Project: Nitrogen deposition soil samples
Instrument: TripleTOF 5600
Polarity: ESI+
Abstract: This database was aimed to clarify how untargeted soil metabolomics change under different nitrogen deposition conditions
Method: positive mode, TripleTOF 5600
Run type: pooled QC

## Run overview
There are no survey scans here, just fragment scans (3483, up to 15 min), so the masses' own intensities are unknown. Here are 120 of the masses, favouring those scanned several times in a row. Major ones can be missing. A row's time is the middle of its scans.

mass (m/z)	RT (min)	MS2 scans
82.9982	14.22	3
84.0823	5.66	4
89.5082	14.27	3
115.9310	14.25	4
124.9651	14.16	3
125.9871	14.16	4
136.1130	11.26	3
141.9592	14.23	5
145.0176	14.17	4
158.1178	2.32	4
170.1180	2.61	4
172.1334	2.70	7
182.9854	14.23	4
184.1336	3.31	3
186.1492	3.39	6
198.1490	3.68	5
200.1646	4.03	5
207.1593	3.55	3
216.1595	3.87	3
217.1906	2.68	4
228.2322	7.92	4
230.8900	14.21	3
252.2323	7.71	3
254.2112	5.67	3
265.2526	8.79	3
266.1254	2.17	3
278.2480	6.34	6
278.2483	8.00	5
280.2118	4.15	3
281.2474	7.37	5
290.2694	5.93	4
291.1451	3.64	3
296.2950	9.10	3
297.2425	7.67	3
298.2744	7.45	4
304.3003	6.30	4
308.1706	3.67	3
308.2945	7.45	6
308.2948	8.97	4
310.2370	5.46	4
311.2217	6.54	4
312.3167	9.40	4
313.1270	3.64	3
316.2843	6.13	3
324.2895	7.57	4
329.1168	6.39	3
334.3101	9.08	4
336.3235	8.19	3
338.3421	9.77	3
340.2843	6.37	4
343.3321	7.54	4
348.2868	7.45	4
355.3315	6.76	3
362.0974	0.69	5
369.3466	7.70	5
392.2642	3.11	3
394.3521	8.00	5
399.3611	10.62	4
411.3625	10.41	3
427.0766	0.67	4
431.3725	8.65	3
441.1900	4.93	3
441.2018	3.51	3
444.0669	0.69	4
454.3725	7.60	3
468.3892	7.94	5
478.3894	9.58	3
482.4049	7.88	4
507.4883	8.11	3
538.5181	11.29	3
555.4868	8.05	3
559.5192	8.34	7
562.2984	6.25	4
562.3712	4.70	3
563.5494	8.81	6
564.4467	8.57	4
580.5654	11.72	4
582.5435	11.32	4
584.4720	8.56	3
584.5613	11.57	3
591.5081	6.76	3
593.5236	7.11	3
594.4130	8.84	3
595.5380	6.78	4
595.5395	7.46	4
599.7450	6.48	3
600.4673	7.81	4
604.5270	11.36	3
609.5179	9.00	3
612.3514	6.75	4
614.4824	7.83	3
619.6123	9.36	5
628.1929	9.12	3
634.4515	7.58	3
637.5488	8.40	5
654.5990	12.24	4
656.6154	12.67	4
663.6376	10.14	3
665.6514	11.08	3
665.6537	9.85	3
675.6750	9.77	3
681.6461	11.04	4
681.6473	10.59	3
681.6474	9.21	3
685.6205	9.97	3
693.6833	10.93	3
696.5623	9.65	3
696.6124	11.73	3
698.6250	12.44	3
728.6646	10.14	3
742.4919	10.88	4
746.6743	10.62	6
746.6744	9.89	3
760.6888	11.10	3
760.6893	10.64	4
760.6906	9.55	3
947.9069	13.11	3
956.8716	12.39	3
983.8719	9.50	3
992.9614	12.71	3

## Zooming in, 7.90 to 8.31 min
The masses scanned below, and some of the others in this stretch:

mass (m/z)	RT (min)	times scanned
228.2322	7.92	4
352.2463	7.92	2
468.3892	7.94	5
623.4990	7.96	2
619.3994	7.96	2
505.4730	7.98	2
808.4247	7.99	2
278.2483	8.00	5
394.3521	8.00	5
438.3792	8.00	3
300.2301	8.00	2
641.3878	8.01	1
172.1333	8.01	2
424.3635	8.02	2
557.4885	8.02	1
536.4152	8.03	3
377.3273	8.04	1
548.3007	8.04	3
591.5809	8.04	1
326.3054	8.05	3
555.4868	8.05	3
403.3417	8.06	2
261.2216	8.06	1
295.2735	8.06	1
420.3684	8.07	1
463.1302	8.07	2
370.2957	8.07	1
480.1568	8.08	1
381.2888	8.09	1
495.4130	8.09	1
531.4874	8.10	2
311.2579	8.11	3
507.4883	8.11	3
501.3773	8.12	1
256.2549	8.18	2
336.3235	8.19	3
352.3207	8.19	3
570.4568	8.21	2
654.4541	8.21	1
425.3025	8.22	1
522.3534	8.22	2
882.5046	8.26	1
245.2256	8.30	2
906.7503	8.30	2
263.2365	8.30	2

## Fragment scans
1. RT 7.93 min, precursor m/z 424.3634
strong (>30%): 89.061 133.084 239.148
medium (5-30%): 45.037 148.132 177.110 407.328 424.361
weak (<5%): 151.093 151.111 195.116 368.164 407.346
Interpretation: Peaks explained: 239.148 C10H23O6+, 151.111 C10H15O+. Likely Laureth-5, CCCCCCCCCCCCOCCOCCOCCOCCOCCO or a close isomer (C22H46O6, [M+NH4]+). Likely class: Organooxygen compounds.
Structure candidates for C22H46O6 [M+NH4]+, most likely first: 0.47 Laureth-5, CCCCCCCCCCCCOCCOCCOCCOCCOCCO; 0.17 CCCCCCCCCCC(C)OCCOCCOCCOCCOCCO; 0.09 CCCCCCCCCC(CC)OCCOCCOCCOCCOCCO; 0.04 CCCCCCCC(CCCC)OCCOCCOCCOCCOCCO; 0.23 none of these

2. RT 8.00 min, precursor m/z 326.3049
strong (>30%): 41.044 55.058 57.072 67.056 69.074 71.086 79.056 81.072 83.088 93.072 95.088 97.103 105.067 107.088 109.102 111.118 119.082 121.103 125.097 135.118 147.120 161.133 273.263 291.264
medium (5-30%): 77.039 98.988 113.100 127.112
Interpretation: The ion is C20H40NO2+. This scan alone may not settle the call. Much of the strong signal is not assigned to this ion.

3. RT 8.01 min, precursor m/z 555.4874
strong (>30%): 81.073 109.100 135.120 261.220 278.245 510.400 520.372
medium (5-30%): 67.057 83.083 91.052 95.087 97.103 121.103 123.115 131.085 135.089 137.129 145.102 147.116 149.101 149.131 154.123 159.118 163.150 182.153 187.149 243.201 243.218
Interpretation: Tentative composition C36H63N2O2+. This scan alone may not settle the call.

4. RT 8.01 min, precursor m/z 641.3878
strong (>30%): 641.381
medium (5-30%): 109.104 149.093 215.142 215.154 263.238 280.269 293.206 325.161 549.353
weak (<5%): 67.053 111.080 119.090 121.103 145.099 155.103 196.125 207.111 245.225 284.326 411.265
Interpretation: The ion is C39H54NaO6+. This ion alone may not settle the call.

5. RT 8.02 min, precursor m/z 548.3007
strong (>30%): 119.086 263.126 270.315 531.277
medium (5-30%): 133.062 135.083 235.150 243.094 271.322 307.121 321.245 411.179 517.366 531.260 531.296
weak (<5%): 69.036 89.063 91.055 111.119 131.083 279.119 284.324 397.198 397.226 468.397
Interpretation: Mass differences fit NH3 to 531.277. Ion C33H42NO6+, likely [M+NH4]+ of C33H38O6; structure open. This scan alone may not settle the call.

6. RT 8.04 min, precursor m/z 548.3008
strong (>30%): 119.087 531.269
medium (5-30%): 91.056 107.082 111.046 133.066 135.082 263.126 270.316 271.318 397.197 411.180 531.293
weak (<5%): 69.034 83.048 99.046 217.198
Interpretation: Ion C33H42NO6+, likely [M+NH4]+ of C33H38O6; structure open. This scan alone may not settle the call.

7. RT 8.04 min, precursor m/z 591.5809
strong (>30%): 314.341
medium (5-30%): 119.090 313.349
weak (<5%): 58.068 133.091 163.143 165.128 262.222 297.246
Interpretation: Candidate ion formulas, none certain: C38H75N2O2+, score 0.81. Top candidate: [M+H]+ of C38H74N2O2.

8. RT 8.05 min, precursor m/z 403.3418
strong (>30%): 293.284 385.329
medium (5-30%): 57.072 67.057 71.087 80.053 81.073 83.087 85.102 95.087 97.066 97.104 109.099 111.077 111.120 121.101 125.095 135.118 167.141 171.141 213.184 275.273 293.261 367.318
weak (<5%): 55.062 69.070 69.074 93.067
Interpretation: Mass differences fit H2O to 385.329. Assigned product ions: 385.329 C23H45O4+, 367.318 C23H43O3+, 293.284 C20H37O+, 275.273 C20H35+, 95.087 C7H11+, 83.087 C6H11+. A weak lead: MG 20:0;O, C23H46O5, [M+H]+.

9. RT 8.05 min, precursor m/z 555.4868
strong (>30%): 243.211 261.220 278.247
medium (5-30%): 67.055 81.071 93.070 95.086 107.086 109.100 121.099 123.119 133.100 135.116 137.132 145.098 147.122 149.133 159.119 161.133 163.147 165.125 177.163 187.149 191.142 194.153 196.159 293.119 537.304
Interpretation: Fragment formulas: 278.247 C18H32NO+, 261.220 C18H29O+, 243.211 C18H27+. Tentative composition C36H63N2O2+.

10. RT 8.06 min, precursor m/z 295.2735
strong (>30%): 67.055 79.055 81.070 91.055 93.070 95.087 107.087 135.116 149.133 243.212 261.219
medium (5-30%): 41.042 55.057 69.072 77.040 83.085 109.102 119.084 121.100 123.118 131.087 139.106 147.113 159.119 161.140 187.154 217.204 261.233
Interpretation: Tentative composition C18H35N2O+. This ion alone may not settle the call.

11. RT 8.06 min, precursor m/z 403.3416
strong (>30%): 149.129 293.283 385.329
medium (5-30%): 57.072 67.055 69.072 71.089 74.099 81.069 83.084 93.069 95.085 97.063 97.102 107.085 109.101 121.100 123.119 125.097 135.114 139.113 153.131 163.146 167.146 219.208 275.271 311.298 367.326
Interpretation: Mass differences fit H2O to 385.329. Fragments: 385.329 C23H45O4+, 311.298 C20H39O2+, 293.283 C20H37O+, 275.271 C20H35+, 107.085 C8H11+, 97.102 C7H13+. Tentative composition C23H47O5+.

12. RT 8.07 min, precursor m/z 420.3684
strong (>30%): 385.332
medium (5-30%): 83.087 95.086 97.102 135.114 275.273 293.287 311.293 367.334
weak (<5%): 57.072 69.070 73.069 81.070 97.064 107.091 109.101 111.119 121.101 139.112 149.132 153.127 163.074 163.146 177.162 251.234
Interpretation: Appears at about the same time as scan 8, and together they fit one molecule, C23H46O5, as [M+H]+ there and [M+NH4]+ here. Mass differences fit H2O + NH3 to 385.332. Assigned ions: 385.332 C23H45O4+, 311.293 C20H39O2+, 293.287 C20H37O+, 275.273 C20H35+. A weak lead: MG 20:0;O, C23H46O5, [M+NH4]+.

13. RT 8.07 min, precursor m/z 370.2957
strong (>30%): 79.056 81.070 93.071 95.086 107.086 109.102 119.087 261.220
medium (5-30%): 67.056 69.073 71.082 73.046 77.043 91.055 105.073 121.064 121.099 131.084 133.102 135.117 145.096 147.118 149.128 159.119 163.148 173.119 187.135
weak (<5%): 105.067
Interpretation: The ion is C21H40NO4+.

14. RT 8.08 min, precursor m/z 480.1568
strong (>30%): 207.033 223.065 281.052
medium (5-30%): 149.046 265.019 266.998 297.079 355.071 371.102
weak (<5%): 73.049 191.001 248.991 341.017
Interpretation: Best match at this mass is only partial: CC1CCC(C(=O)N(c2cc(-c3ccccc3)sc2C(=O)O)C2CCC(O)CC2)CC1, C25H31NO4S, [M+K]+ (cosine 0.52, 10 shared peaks).

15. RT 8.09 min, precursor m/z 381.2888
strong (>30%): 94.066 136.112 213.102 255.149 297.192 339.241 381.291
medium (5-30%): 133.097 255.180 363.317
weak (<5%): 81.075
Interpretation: Mass differences fit C3H6 to 339.241. The ion is C25H37N2O+. Likely class: Benzene and substituted derivatives.

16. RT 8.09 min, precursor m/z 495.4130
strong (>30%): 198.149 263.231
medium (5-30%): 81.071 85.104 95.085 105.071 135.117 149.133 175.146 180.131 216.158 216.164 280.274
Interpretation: Fragments with one fitting formula: 81.071 C6H9+. Candidate ion formulas, none certain: C29H55N2O4+, score 0.17.

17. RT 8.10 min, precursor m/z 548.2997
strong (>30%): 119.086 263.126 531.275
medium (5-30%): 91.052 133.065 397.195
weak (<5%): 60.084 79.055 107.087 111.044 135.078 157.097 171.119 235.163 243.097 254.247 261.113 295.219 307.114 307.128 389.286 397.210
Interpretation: Mass differences fit NH3 to 531.275. Assigned ions: 531.275 C33H39O6+, 119.086 C9H11+. Ion C33H42NO6+, likely [M+NH4]+ of C33H38O6; structure open.

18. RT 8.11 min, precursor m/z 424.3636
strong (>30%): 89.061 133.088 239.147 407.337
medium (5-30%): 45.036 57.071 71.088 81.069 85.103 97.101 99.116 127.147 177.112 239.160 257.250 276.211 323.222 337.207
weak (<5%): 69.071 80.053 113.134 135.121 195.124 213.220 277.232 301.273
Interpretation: Mass differences fit NH3 to 407.337. Likely Laureth-5, CCCCCCCCCCCCOCCOCCOCCOCCOCCO or a close isomer (C22H46O6, [M+NH4]+). Likely class: Organooxygen compounds.

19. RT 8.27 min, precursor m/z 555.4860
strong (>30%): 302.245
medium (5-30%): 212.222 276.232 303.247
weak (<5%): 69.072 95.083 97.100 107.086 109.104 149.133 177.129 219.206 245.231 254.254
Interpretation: Candidate ion formulas, none certain: C31H63N4O4+, score 0.09.

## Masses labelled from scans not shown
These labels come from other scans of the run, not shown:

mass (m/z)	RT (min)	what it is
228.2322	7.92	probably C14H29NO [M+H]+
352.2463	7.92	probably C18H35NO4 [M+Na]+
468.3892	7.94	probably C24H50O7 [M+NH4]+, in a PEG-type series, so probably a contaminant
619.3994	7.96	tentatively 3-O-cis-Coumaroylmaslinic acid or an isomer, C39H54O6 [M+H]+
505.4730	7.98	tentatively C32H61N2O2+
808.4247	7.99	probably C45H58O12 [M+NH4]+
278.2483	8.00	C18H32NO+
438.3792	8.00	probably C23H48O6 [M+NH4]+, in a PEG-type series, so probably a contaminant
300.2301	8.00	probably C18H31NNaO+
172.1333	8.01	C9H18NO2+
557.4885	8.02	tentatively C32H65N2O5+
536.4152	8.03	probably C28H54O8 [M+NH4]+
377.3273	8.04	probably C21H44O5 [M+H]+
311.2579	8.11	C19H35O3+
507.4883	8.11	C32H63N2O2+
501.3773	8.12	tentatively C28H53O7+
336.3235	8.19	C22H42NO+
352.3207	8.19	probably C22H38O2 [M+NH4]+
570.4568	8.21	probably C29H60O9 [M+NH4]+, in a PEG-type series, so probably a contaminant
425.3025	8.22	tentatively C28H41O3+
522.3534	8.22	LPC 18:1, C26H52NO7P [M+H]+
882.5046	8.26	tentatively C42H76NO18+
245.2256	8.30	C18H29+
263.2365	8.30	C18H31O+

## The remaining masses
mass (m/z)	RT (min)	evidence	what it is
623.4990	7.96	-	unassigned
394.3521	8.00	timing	probably [M+NH4]+ of the molecule that gives 377.3273 (C21H44O5)
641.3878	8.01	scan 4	probably C39H54NaO6+
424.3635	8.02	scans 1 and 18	likely Laureth-5 or an isomer, C22H46O6 [M+NH4]+, usually a lab contaminant
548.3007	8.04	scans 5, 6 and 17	probably C33H38O6 [M+NH4]+
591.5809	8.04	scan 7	unassigned
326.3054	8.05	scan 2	probably C20H40NO2+ (the spectrum may be mixed)
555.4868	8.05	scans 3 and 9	tentatively C36H63N2O2+
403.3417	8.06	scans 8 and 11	tentatively MG 20:0;O, C23H46O5 [M+H]+
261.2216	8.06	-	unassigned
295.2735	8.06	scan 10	tentatively C18H35N2O+
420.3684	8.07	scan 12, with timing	probably [M+NH4]+ of the molecule that gives 403.3417 (tentatively MG 20:0;O)
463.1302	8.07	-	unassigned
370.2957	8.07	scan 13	C21H40NO4+
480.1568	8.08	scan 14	unassigned
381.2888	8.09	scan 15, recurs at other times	C25H37N2O+ (perhaps background, or a peak's tail)
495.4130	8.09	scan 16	unassigned
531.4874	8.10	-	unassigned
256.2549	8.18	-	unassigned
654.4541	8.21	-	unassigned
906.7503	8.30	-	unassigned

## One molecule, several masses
- At 8.04 min, 2 masses probably come from one molecule, C21H44O5: 377.3273 [M+H]+ and 394.3521 [M+NH4]+.
- At 8.06 min, 2 masses probably come from one molecule, tentatively MG 20:0;O (C23H46O5): 403.3417 [M+H]+ and 420.3684 [M+NH4]+.